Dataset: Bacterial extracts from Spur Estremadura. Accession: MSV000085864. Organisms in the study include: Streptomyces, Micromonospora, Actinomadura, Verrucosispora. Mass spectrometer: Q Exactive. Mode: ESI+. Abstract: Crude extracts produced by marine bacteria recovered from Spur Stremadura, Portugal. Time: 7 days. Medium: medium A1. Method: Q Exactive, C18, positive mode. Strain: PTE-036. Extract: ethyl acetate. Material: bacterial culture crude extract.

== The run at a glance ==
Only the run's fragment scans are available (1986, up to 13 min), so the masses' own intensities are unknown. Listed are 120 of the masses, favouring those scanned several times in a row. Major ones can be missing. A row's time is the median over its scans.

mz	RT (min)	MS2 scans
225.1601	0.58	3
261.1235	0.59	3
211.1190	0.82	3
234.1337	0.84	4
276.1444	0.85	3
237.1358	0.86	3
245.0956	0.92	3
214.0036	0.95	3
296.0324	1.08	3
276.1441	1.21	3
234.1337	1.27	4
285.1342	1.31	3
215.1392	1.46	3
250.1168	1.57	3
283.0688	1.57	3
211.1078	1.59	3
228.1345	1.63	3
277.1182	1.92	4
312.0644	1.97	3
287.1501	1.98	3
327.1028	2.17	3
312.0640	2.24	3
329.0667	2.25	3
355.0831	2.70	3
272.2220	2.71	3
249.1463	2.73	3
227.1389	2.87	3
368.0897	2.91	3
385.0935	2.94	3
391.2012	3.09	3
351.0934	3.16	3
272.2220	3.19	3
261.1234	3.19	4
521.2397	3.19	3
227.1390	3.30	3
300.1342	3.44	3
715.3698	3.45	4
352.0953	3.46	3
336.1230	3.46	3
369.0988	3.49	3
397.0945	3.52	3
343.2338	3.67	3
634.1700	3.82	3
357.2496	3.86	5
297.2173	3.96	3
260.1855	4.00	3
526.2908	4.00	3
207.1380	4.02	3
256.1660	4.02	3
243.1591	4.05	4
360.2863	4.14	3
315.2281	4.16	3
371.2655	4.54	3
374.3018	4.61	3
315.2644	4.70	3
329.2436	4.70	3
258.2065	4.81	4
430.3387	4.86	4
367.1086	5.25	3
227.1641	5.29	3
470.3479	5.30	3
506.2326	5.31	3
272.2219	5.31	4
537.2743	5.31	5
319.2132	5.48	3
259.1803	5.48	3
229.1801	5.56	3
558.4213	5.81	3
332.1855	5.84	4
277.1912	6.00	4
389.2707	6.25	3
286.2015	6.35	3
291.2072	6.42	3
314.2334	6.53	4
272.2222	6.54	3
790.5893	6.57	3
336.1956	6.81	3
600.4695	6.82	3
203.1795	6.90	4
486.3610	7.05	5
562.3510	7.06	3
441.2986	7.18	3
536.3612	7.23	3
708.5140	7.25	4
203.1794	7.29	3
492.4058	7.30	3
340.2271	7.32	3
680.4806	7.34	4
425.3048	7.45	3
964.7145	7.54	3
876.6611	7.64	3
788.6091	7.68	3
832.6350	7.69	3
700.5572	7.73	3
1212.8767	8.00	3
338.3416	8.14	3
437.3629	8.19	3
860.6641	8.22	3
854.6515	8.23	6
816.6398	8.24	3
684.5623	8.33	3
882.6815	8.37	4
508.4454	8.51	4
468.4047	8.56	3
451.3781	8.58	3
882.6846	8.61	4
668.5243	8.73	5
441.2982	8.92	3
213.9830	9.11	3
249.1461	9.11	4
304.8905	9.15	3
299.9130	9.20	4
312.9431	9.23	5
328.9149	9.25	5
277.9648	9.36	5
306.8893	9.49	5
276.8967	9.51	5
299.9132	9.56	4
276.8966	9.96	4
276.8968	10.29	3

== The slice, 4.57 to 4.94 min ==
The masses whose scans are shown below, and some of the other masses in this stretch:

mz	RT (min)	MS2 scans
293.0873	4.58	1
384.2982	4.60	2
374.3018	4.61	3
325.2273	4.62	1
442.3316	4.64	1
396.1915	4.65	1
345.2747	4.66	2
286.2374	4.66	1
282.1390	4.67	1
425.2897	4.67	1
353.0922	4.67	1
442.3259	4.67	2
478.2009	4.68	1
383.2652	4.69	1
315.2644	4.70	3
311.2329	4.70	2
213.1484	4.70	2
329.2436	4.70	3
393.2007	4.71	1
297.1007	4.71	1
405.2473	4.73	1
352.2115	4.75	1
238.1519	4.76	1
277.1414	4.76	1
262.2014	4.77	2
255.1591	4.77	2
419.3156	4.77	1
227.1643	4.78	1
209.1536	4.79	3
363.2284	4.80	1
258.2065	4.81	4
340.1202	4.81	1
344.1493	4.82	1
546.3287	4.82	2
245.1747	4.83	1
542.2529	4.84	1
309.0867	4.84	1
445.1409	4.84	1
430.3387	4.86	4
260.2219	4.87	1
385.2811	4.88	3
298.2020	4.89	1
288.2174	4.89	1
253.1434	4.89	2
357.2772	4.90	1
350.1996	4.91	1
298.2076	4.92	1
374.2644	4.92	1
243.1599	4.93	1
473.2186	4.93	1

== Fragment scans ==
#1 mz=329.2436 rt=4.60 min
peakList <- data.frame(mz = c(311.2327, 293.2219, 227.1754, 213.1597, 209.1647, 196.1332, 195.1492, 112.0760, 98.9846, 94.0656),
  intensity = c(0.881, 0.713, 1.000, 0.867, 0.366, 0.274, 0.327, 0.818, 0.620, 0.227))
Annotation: Likely formula C17H32N2O4 ([M+H]+, ion C17H33N2O4+).
Assigned peaks: 94.0656 = C6H8N+; 112.0760 = C6H10NO+; 195.1492 = C11H19N2O+; 196.1332 = C11H18NO2+; 209.1647 = C12H21N2O+; 213.1597 = C11H21N2O2+; 227.1754 = C12H23N2O2+; 293.2219 = C17H29N2O2+ loss of 2 H2O; 311.2327 = C17H31N2O3+ loss of H2O

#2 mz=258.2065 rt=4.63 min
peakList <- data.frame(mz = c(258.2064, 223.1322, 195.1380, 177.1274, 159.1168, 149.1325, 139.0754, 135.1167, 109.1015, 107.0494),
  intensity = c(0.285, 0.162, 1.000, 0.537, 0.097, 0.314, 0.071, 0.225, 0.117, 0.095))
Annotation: The ion is C14H28NO3+.
Assigned peaks: 107.0494 = C7H7O+; 109.1015 = C8H13+; 135.1167 = C10H15+; 139.0754 = C8H11O2+; 149.1325 = C11H17+; 159.1168 = C12H15+; 177.1274 = C12H17O+; 195.1380 = C12H19O2+; 258.2064 = C14H28NO3+ (precursor)

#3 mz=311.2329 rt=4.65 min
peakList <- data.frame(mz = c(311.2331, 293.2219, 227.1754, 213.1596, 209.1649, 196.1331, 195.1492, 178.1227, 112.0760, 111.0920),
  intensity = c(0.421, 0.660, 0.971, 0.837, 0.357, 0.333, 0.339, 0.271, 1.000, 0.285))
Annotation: Comes out with scan 1, and the two masses fit one molecule, C17H32N2O4, as [M+H]+ there and [M+H-H2O]+ here. That would make the ion C17H31N2O3+.
Assigned peaks: 111.0920 = C6H11N2+; 112.0760 = C6H10NO+; 178.1227 = C11H16NO+; 195.1492 = C11H19N2O+; 196.1331 = C11H18NO2+; 209.1649 = C12H21N2O+; 213.1596 = C11H21N2O2+ loss of C6H10O; 227.1754 = C12H23N2O2+ loss of C5H8O; 293.2219 = C17H29N2O2+ loss of H2O; 311.2331 = C17H31N2O3+ (precursor)

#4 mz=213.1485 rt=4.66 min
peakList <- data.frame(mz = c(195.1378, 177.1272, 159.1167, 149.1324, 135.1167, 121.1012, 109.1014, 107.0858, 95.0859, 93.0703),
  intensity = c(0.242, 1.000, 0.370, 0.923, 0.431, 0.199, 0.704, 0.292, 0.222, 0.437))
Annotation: The ion is C12H21O3+.
Assigned peaks: 93.0703 = C7H9+; 95.0859 = C7H11+; 107.0858 = C8H11+; 109.1014 = C8H13+; 121.1012 = C9H13+ loss of C3H8O3; 135.1167 = C10H15+ loss of C2H6O3; 149.1324 = C11H17+ loss of CH2O2 + H2O; 159.1167 = C12H15+ loss of 3 H2O; 177.1272 = C12H17O+ loss of 2 H2O; 195.1378 = C12H19O2+ loss of H2O

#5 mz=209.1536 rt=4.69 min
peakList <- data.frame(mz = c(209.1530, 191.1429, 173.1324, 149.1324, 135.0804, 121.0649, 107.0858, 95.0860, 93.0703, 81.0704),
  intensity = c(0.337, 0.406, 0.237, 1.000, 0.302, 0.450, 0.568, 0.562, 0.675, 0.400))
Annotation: The ion is C13H21O2+.
Assigned peaks: 81.0704 = C6H9+; 93.0703 = C7H9+; 95.0860 = C7H11+; 107.0858 = C8H11+; 121.0649 = C8H9O+ loss of C5H12O; 135.0804 = C9H11O+ loss of C4H10O; 149.1324 = C11H17+ loss of C2H4O2; 173.1324 = C13H17+ loss of 2 H2O; 191.1429 = C13H19O+ loss of H2O; 209.1530 = C13H21O2+ (precursor)

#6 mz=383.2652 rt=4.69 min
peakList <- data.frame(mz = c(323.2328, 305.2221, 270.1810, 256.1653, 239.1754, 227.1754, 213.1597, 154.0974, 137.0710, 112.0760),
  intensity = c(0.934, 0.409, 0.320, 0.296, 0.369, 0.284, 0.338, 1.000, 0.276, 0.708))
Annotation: Likely formula C19H34N4O4 ([M+H]+, ion C19H35N4O4+).
Assigned peaks: 112.0760 = C6H10NO+; 137.0710 = C7H9N2O+; 154.0974 = C7H12N3O+; 213.1597 = C11H21N2O2+; 227.1754 = C12H23N2O2+; 239.1754 = C13H23N2O2+; 256.1653 = C12H22N3O3+; 270.1810 = C13H24N3O3+; 305.2221 = C18H29N2O2+ loss of CH6N2O2; 323.2328 = C18H31N2O3+ loss of CH4N2O

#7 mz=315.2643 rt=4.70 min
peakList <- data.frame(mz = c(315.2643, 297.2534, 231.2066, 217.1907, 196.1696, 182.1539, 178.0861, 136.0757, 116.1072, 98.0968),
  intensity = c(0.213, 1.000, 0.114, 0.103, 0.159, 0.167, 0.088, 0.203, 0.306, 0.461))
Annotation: Likely formula C17H34N2O3 ([M+H]+, ion C17H35N2O3+).
Assigned peaks: 98.0968 = C6H12N+; 116.1072 = C6H14NO+; 136.0757 = C8H10NO+; 182.1539 = C11H20NO+; 196.1696 = C12H22NO+; 217.1907 = C11H25N2O2+ loss of C6H10O; 231.2066 = C12H27N2O2+ loss of C5H8O; 297.2534 = C17H33N2O2+ loss of H2O; 315.2643 = C17H35N2O3+ (precursor)

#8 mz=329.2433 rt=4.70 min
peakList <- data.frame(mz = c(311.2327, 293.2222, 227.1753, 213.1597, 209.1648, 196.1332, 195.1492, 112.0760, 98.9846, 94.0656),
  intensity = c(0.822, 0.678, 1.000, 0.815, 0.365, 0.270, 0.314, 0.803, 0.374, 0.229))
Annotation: Likely formula C17H32N2O4 ([M+H]+, ion C17H33N2O4+).
Assigned peaks: 94.0656 = C6H8N+; 112.0760 = C6H10NO+; 195.1492 = C11H19N2O+; 196.1332 = C11H18NO2+; 209.1648 = C12H21N2O+; 213.1597 = C11H21N2O2+; 227.1753 = C12H23N2O2+; 293.2222 = C17H29N2O2+ loss of 2 H2O; 311.2327 = C17H31N2O3+ loss of H2O

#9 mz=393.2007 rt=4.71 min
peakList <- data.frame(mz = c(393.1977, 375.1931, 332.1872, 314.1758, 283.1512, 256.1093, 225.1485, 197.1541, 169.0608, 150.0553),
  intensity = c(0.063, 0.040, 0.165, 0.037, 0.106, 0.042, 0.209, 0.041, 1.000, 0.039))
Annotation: Fragments with one fitting formula: 169.0608 C7H9N2O3+. Ranked ion formulas (unconfirmed): C20H29N2O6+ 0.32. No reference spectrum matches.

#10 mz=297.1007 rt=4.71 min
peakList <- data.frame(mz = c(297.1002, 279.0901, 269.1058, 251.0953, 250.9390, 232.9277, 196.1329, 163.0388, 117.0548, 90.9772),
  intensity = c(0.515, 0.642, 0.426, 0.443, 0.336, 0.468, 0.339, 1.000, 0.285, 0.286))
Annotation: Precursor loses H2O to 279.0901, CO to 269.1058, CH2O2 to 251.0953. Fragments with one fitting formula: 117.0548 C5H9O3+. Formula: undetermined. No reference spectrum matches.

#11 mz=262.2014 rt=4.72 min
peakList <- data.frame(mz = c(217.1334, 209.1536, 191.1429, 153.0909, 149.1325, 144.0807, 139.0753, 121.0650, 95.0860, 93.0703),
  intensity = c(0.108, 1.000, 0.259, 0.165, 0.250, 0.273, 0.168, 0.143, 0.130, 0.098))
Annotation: The ion is C13H28NO4+.
Assigned peaks: 93.0703 = C7H9+; 95.0860 = C7H11+; 121.0650 = C8H9O+; 139.0753 = C8H11O2+; 149.1325 = C11H17+; 191.1429 = C13H19O+; 209.1536 = C13H21O2+ loss of 2 H2O + NH3

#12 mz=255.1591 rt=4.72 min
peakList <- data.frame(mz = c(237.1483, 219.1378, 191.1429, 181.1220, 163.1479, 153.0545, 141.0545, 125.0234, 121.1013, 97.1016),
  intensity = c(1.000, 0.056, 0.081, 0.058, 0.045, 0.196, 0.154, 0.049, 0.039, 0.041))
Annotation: Likely formula C14H22O4 ([M+H]+, ion C14H23O4+).
Assigned peaks: 97.1016 = C7H13+; 125.0234 = C6H5O3+; 141.0545 = C7H9O3+; 153.0545 = C8H9O3+; 163.1479 = C12H19+ loss of C2H4O4; 181.1220 = C11H17O2+ loss of C3H6O2; 191.1429 = C13H19O+ loss of CH2O2 + H2O; 219.1378 = C14H19O2+ loss of 2 H2O; 237.1483 = C14H21O3+ loss of H2O

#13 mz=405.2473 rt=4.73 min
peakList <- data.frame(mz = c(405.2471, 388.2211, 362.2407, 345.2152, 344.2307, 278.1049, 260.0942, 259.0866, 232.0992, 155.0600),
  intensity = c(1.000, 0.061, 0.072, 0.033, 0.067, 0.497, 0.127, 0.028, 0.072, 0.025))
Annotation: Elutes with scan 6, and the two masses fit one molecule, C19H34N4O4, as [M+H]+ there and [M+Na]+ here. That would make the ion C19H34N4NaO4+.

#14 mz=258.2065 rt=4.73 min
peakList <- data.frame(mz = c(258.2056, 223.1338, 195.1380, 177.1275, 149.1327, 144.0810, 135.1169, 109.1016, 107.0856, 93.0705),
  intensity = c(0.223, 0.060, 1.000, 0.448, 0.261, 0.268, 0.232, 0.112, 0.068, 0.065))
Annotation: The ion is C14H28NO3+.
Assigned peaks: 93.0705 = C7H9+; 107.0856 = C8H11+; 109.1016 = C8H13+; 135.1169 = C10H15+; 149.1327 = C11H17+; 177.1275 = C12H17O+; 195.1380 = C12H19O2+; 258.2056 = C14H28NO3+ (precursor)

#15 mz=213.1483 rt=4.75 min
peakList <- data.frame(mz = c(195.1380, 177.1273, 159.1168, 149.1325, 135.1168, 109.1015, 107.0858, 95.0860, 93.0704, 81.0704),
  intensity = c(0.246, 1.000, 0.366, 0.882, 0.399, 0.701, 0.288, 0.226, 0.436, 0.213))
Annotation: The ion is C12H21O3+.
Assigned peaks: 81.0704 = C6H9+; 93.0704 = C7H9+; 95.0860 = C7H11+; 107.0858 = C8H11+; 109.1015 = C8H13+; 135.1168 = C10H15+ loss of C2H6O3; 149.1325 = C11H17+ loss of CH2O2 + H2O; 159.1168 = C12H15+ loss of 3 H2O; 177.1273 = C12H17O+ loss of 2 H2O; 195.1380 = C12H19O2+ loss of H2O

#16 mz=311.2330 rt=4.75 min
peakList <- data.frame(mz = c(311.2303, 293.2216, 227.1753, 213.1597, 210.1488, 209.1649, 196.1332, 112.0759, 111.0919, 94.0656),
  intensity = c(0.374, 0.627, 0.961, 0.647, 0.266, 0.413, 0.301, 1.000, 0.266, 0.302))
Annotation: Elutes with scan 1, and the two masses fit one molecule, C17H32N2O4, as [M+H]+ there and [M+H-H2O]+ here. The ion is then C17H31N2O3+.
Assigned peaks: 94.0656 = C6H8N+; 111.0919 = C6H11N2+; 112.0759 = C6H10NO+; 196.1332 = C11H18NO2+; 209.1649 = C12H21N2O+; 210.1488 = C12H20NO2+; 213.1597 = C11H21N2O2+ loss of C6H10O; 227.1753 = C12H23N2O2+ loss of C5H8O; 293.2216 = C17H29N2O2+ loss of H2O; 311.2303 = C17H31N2O3+ (precursor)

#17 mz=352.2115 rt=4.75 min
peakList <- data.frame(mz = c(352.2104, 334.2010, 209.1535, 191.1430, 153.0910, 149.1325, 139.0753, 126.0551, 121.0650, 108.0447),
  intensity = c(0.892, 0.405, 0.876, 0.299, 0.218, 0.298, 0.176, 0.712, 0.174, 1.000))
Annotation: Likely formula C19H29NO5 ([M+H]+, ion C19H30NO5+).
Assigned peaks: 108.0447 = C6H6NO+; 121.0650 = C8H9O+; 126.0551 = C6H8NO2+; 139.0753 = C8H11O2+; 149.1325 = C11H17+; 153.0910 = C9H13O2+; 191.1430 = C13H19O+; 209.1535 = C13H21O2+; 334.2010 = C19H28NO4+ loss of H2O; 352.2104 = C19H30NO5+ (precursor)

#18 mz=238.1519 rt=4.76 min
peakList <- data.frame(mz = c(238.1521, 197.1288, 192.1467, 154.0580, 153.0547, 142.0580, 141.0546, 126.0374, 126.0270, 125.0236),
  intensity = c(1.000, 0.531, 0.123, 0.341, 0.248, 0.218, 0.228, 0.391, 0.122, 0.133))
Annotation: Precursor loses CH2O2 to 192.1467. Formula: undetermined. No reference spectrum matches.

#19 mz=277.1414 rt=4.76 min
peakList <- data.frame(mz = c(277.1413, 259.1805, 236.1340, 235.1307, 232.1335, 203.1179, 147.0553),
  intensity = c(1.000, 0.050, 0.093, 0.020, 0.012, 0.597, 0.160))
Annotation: Elutes with scan 12, and together they fit one molecule, C14H22O4, as [M+H]+ there and [M+Na]+ here. That would make the ion C14H22NaO4+.

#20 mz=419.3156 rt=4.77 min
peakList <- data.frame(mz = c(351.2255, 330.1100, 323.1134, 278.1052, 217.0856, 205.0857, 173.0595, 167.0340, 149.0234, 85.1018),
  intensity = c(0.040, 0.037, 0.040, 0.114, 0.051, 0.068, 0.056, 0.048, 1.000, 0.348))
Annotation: Likely formula C26H42O4 ([M+H]+, ion C26H43O4+).
Assigned peaks: 85.1018 = C6H13+; 149.0234 = C8H5O3+; 167.0340 = C8H7O4+; 173.0595 = C11H9O2+; 205.0857 = C12H13O3+; 217.0856 = C13H13O3+

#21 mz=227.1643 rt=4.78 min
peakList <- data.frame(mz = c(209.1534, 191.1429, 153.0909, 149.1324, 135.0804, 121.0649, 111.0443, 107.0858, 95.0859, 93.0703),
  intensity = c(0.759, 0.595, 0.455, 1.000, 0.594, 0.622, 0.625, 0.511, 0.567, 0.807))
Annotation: Precursor loses H2O to 209.1534, 2 H2O to 191.1429. Fragments with one fitting formula: 149.1324 C11H17+, 111.0443 C6H7O2+, 107.0858 C8H11+, 95.0859 C7H11+, 93.0703 C7H9+. Formula: undetermined. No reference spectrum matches.

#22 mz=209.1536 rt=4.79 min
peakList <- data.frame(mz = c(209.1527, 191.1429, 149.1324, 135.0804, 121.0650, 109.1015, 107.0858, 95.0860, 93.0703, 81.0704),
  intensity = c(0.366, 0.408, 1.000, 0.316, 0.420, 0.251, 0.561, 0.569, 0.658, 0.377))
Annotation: The ion is C13H21O2+.
Assigned peaks: 81.0704 = C6H9+; 93.0703 = C7H9+; 95.0860 = C7H11+; 107.0858 = C8H11+; 109.1015 = C8H13+; 121.0650 = C8H9O+ loss of C5H12O; 135.0804 = C9H11O+ loss of C4H10O; 149.1324 = C11H17+ loss of C2H4O2; 191.1429 = C13H19O+ loss of H2O; 209.1527 = C13H21O2+ (precursor)

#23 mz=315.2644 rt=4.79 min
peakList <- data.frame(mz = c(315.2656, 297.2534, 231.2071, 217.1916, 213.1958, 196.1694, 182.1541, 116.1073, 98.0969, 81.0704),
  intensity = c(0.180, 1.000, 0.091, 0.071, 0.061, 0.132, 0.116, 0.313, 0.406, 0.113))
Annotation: Likely formula C17H34N2O3 ([M+H]+, ion C17H35N2O3+).
Assigned peaks: 81.0704 = C6H9+; 98.0969 = C6H12N+; 116.1073 = C6H14NO+; 182.1541 = C11H20NO+; 196.1694 = C12H22NO+; 213.1958 = C12H25N2O+; 217.1916 = C11H25N2O2+ loss of C6H10O; 231.2071 = C12H27N2O2+ loss of C5H8O; 297.2534 = C17H33N2O2+ loss of H2O; 315.2656 = C17H35N2O3+ (precursor)

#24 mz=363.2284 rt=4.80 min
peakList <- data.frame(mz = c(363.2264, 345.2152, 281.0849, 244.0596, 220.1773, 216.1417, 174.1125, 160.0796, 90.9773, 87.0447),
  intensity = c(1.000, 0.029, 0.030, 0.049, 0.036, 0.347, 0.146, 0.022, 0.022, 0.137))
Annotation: Fragments with one fitting formula: 174.1125 C8H16NO3+, 87.0447 C4H7O2+. Formula: undetermined. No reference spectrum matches.

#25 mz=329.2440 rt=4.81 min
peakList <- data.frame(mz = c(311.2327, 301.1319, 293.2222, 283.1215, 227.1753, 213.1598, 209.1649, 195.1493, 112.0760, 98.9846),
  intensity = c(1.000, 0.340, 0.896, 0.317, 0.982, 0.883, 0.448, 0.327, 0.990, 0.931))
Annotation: Likely formula C17H32N2O4 ([M+H]+, ion C17H33N2O4+).
Assigned peaks: 112.0760 = C6H10NO+; 195.1493 = C11H19N2O+; 209.1649 = C12H21N2O+; 213.1598 = C11H21N2O2+; 227.1753 = C12H23N2O2+; 293.2222 = C17H29N2O2+ loss of 2 H2O; 311.2327 = C17H31N2O3+ loss of H2O

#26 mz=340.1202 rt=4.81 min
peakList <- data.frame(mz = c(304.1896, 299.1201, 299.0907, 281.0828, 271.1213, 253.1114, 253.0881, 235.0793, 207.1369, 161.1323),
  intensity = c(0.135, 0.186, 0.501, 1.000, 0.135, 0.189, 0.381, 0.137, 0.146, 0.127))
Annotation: Best ion formula, uncertain: C17H15FN5O2+.
Assigned peaks: 253.0881 = C14H10FN4+ loss of C3H5NO2; 281.0828 = C15H10FN4O+ loss of C2H5NO

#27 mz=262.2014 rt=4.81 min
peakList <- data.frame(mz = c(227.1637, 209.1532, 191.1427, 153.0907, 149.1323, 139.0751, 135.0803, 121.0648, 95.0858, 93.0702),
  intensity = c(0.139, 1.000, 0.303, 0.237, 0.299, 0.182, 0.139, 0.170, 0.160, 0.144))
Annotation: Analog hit: FA 13:1;O2 methyl ester | [M+NH4]+ | delta -14.0157 | -CH2. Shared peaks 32, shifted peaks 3. Ion C13H28NO4+, neutral C13H24O4. Probably one CH2 fewer (demethylated form or lower homolog); the site is not known. Treat the relationship as a lead only.
Assigned peaks: 93.0702 = C7H9+; 95.0858 = C7H11+; 121.0648 = C8H9O+; 135.0803 = C9H11O+; 139.0751 = C8H11O2+; 149.1323 = C11H17+; 191.1427 = C13H19O+; 209.1532 = C13H21O2+ loss of 2 H2O + NH3; 227.1637 = C13H23O3+ loss of H2O + NH3

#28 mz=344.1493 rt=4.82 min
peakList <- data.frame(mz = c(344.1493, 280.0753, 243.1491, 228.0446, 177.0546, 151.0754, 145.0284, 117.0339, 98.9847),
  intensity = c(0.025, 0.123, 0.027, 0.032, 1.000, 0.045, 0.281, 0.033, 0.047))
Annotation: The ion is C19H22NO5+. Likely class: Cinnamic acids and derivatives.
Assigned peaks: 145.0284 = C9H5O2+; 151.0754 = C9H11O2+; 177.0546 = C10H9O3+; 344.1493 = C19H22NO5+ (precursor)

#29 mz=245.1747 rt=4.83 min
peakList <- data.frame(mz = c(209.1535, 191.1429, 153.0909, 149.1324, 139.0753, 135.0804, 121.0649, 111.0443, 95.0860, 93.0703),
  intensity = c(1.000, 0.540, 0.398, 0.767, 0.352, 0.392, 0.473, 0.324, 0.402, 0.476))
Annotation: Comes out with scan 27, and the two masses fit one molecule, C13H24O4, as [M+NH4]+ there and [M+H]+ here. So this ion is probably C13H25O4+.
Assigned peaks: 93.0703 = C7H9+; 95.0860 = C7H11+; 111.0443 = C6H7O2+; 121.0649 = C8H9O+; 149.1324 = C11H17+; 191.1429 = C13H19O+ loss of 3 H2O; 209.1535 = C13H21O2+ loss of 2 H2O

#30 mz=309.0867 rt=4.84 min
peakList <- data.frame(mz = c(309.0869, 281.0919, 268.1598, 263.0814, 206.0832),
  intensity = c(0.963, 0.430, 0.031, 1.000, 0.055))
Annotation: [M+H]+ of C17H12N2O4, probably Flazin, O=C(O)c1cc2c([nH]c3ccccc32)c(-c2ccc(CO)o2)n1.
Assigned peaks: 263.0814 = C16H11N2O2+ loss of CH2O2; 281.0919 = C16H13N2O3+ loss of CO; 309.0869 = C17H13N2O4+ (precursor)
Chance of each structure for C17H12N2O4 [M+H]+: Flazin, O=C(O)c1cc2c([nH]c3ccccc32)c(-c2ccc(CO)o2)n1, p=76%; other, p=24%

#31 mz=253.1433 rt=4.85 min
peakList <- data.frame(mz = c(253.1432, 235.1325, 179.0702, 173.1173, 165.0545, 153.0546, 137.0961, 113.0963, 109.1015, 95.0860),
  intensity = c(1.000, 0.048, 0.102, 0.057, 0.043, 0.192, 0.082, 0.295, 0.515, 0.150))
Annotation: The ion is C14H21O4+.
Assigned peaks: 95.0860 = C7H11+; 109.1015 = C8H13+; 113.0963 = C7H13O+; 137.0961 = C9H13O+; 153.0546 = C8H9O3+; 165.0545 = C9H9O3+ loss of C5H12O; 173.1173 = C9H17O3+ loss of C5H4O; 179.0702 = C10H11O3+ loss of C4H10O; 235.1325 = C14H19O3+ loss of H2O; 253.1432 = C14H21O4+ (precursor)

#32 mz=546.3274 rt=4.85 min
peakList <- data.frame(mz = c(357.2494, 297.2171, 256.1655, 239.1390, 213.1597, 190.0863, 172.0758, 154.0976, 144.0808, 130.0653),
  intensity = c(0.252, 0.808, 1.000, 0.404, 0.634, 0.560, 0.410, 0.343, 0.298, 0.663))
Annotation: Fragments with one fitting formula: 154.0976 C7H12N3O+, 144.0808 C10H10N+, 130.0653 C9H8N+. Often a marker: 130.0653 (indole methylene); isomers are possible. Formula: undetermined. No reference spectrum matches.

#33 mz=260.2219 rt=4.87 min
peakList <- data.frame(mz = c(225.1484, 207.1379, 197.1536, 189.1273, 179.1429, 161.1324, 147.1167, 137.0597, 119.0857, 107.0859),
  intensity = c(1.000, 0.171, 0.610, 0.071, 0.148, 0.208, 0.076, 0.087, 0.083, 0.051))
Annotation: Formula: undetermined. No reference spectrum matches.

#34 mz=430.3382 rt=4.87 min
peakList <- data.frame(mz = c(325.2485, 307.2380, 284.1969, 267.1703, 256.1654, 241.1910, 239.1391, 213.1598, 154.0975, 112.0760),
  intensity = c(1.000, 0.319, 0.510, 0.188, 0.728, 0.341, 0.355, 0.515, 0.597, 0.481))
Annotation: Fragments with one fitting formula: 154.0975 C7H12N3O+, 112.0760 C6H10NO+. Formula: undetermined. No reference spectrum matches.

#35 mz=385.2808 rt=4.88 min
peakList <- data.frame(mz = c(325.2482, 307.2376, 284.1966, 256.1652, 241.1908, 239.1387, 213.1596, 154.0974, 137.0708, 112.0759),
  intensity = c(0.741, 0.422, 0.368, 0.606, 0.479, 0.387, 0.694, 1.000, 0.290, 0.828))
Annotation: The ion is best explained as C19H37N4O4+.
Assigned peaks: 112.0759 = C6H10NO+; 137.0708 = C7H9N2O+; 154.0974 = C7H12N3O+; 213.1596 = C11H21N2O2+; 239.1387 = C12H19N2O3+; 241.1908 = C13H25N2O2+; 256.1652 = C12H22N3O3+; 284.1966 = C14H26N3O3+; 307.2376 = C18H31N2O2+ loss of CH6N2O2; 325.2482 = C18H33N2O3+ loss of CH4N2O

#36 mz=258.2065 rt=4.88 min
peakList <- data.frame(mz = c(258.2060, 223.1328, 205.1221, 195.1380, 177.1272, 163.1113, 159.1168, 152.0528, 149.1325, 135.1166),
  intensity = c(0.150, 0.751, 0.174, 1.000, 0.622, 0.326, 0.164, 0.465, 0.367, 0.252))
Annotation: The ion is C14H28NO3+.
Assigned peaks: 135.1166 = C10H15+; 149.1325 = C11H17+; 159.1168 = C12H15+; 163.1113 = C11H15O+; 177.1272 = C12H17O+; 195.1380 = C12H19O2+; 258.2060 = C14H28NO3+ (precursor)

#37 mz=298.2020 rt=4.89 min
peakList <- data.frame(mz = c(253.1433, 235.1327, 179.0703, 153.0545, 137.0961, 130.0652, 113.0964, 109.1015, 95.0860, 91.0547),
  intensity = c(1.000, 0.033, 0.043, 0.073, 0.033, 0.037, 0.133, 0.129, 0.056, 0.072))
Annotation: Precursor loses C2H7N to 253.1433. Ranked ion formulas (unconfirmed): C16H28NO4+ 0.51. Under C16H28NO4+: fragment formulas: 253.1433 C14H21O4+, 153.0545 C8H9O3+, 113.0964 C7H13O+, 109.1015 C8H13+, 95.0860 C7H11+, 91.0547 C7H7+. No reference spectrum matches.

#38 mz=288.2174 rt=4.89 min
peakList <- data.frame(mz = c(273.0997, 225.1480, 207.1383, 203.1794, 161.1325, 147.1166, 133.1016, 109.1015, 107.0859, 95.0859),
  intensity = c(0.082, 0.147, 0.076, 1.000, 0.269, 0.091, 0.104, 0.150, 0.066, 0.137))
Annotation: Best ion formula, uncertain: C15H30NO4+. A better scan would help confirm this.

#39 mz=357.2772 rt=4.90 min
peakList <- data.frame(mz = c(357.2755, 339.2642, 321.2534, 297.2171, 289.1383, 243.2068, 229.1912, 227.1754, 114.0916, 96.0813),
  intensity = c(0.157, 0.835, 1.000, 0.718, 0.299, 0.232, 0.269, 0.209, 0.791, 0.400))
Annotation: Fragments with one fitting formula: 114.0916 C6H12NO+, 96.0813 C6H10N+. Formula: undetermined. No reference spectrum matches.

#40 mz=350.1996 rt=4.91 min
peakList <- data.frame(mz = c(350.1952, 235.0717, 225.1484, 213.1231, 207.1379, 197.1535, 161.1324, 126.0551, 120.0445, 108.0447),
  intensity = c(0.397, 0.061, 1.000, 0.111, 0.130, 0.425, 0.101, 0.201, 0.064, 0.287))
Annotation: Ranked ion formulas (unconfirmed): C16H32NO5S+ 0.56. Top candidate: [M+H]+ of C16H31NO5S. Under C16H32NO5S+: fragments: 225.1484 C13H21O3+, 207.1379 C13H19O2+, 197.1535 C12H21O2+, 161.1324 C12H17+, 126.0551 C6H8NO2+, 120.0445 C7H6NO+, 108.0447 C6H6NO+. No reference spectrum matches.

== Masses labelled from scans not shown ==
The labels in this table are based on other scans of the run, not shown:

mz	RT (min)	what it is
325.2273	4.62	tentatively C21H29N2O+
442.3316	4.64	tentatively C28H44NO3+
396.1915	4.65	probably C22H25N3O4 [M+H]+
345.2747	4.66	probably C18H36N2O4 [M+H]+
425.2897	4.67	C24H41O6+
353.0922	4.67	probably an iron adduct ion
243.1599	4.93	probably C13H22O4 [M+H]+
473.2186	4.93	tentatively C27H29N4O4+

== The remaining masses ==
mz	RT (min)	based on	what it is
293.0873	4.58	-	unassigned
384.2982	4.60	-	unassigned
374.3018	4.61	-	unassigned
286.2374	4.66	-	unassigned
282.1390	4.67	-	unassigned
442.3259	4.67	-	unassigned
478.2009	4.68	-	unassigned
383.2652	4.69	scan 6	probably C19H34N4O4 [M+H]+
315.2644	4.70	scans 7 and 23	probably C17H34N2O3 [M+H]+
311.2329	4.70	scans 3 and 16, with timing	probably [M+H-H2O]+ of the molecule that gives 329.2436 (C17H32N2O4)
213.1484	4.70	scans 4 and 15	C12H21O3+
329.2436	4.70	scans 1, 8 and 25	probably C17H32N2O4 [M+H]+
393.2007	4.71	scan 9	unassigned
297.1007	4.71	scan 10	unassigned
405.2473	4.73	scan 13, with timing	probably [M+Na]+ of the molecule that gives 383.2652 (C19H34N4O4)
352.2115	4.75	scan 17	probably C19H29NO5 [M+H]+
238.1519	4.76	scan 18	unassigned
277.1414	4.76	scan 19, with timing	probably [M+Na]+ of the molecule that gives 255.1591 (C14H22O4)
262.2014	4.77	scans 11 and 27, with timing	probably [M+NH4]+ of the molecule that gives 245.1747 (C13H24O4)
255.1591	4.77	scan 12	probably C14H22O4 [M+H]+
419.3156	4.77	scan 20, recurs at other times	probably C26H42O4 [M+H]+ (perhaps background, or a peak's tail)
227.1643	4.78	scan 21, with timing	probably [M+H-H2O]+ of the molecule that gives 245.1747 (C13H24O4)
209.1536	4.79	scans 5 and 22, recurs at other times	C13H21O2+ (perhaps background, or a peak's tail)
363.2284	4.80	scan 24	unassigned
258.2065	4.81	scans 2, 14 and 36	C14H28NO3+
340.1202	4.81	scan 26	tentatively C17H15FN5O2+
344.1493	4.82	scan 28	C19H22NO5+
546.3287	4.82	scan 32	unassigned
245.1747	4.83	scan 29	probably C13H24O4 [M+H]+
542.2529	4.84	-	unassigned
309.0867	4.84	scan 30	likely Flazin, C17H12N2O4 [M+H]+
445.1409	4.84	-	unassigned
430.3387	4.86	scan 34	unassigned
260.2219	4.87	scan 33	unassigned
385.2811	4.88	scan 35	C19H37N4O4+
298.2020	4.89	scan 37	unassigned
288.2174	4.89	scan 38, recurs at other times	tentatively C15H30NO4+ (perhaps background, or a peak's tail)
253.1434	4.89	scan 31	C14H21O4+
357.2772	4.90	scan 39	unassigned
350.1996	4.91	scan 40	unassigned
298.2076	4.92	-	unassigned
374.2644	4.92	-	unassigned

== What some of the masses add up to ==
- At 4.69 min, 2 masses probably come from one molecule, C19H34N4O4: 383.2652 [M+H]+ and 405.2473 [M+Na]+.
- At 4.70 min, 2 masses probably come from one molecule, C17H32N2O4: 329.2436 [M+H]+ and 311.2329 [M+H-H2O]+.
- At 4.77 min, 2 masses probably come from one molecule, C14H22O4: 255.1591 [M+H]+ and 277.1414 [M+Na]+.
- At 4.83 min, 3 masses probably come from one molecule, C13H24O4: 245.1747 [M+H]+, 262.2014 [M+NH4]+ and 227.1643 [M+H-H2O]+.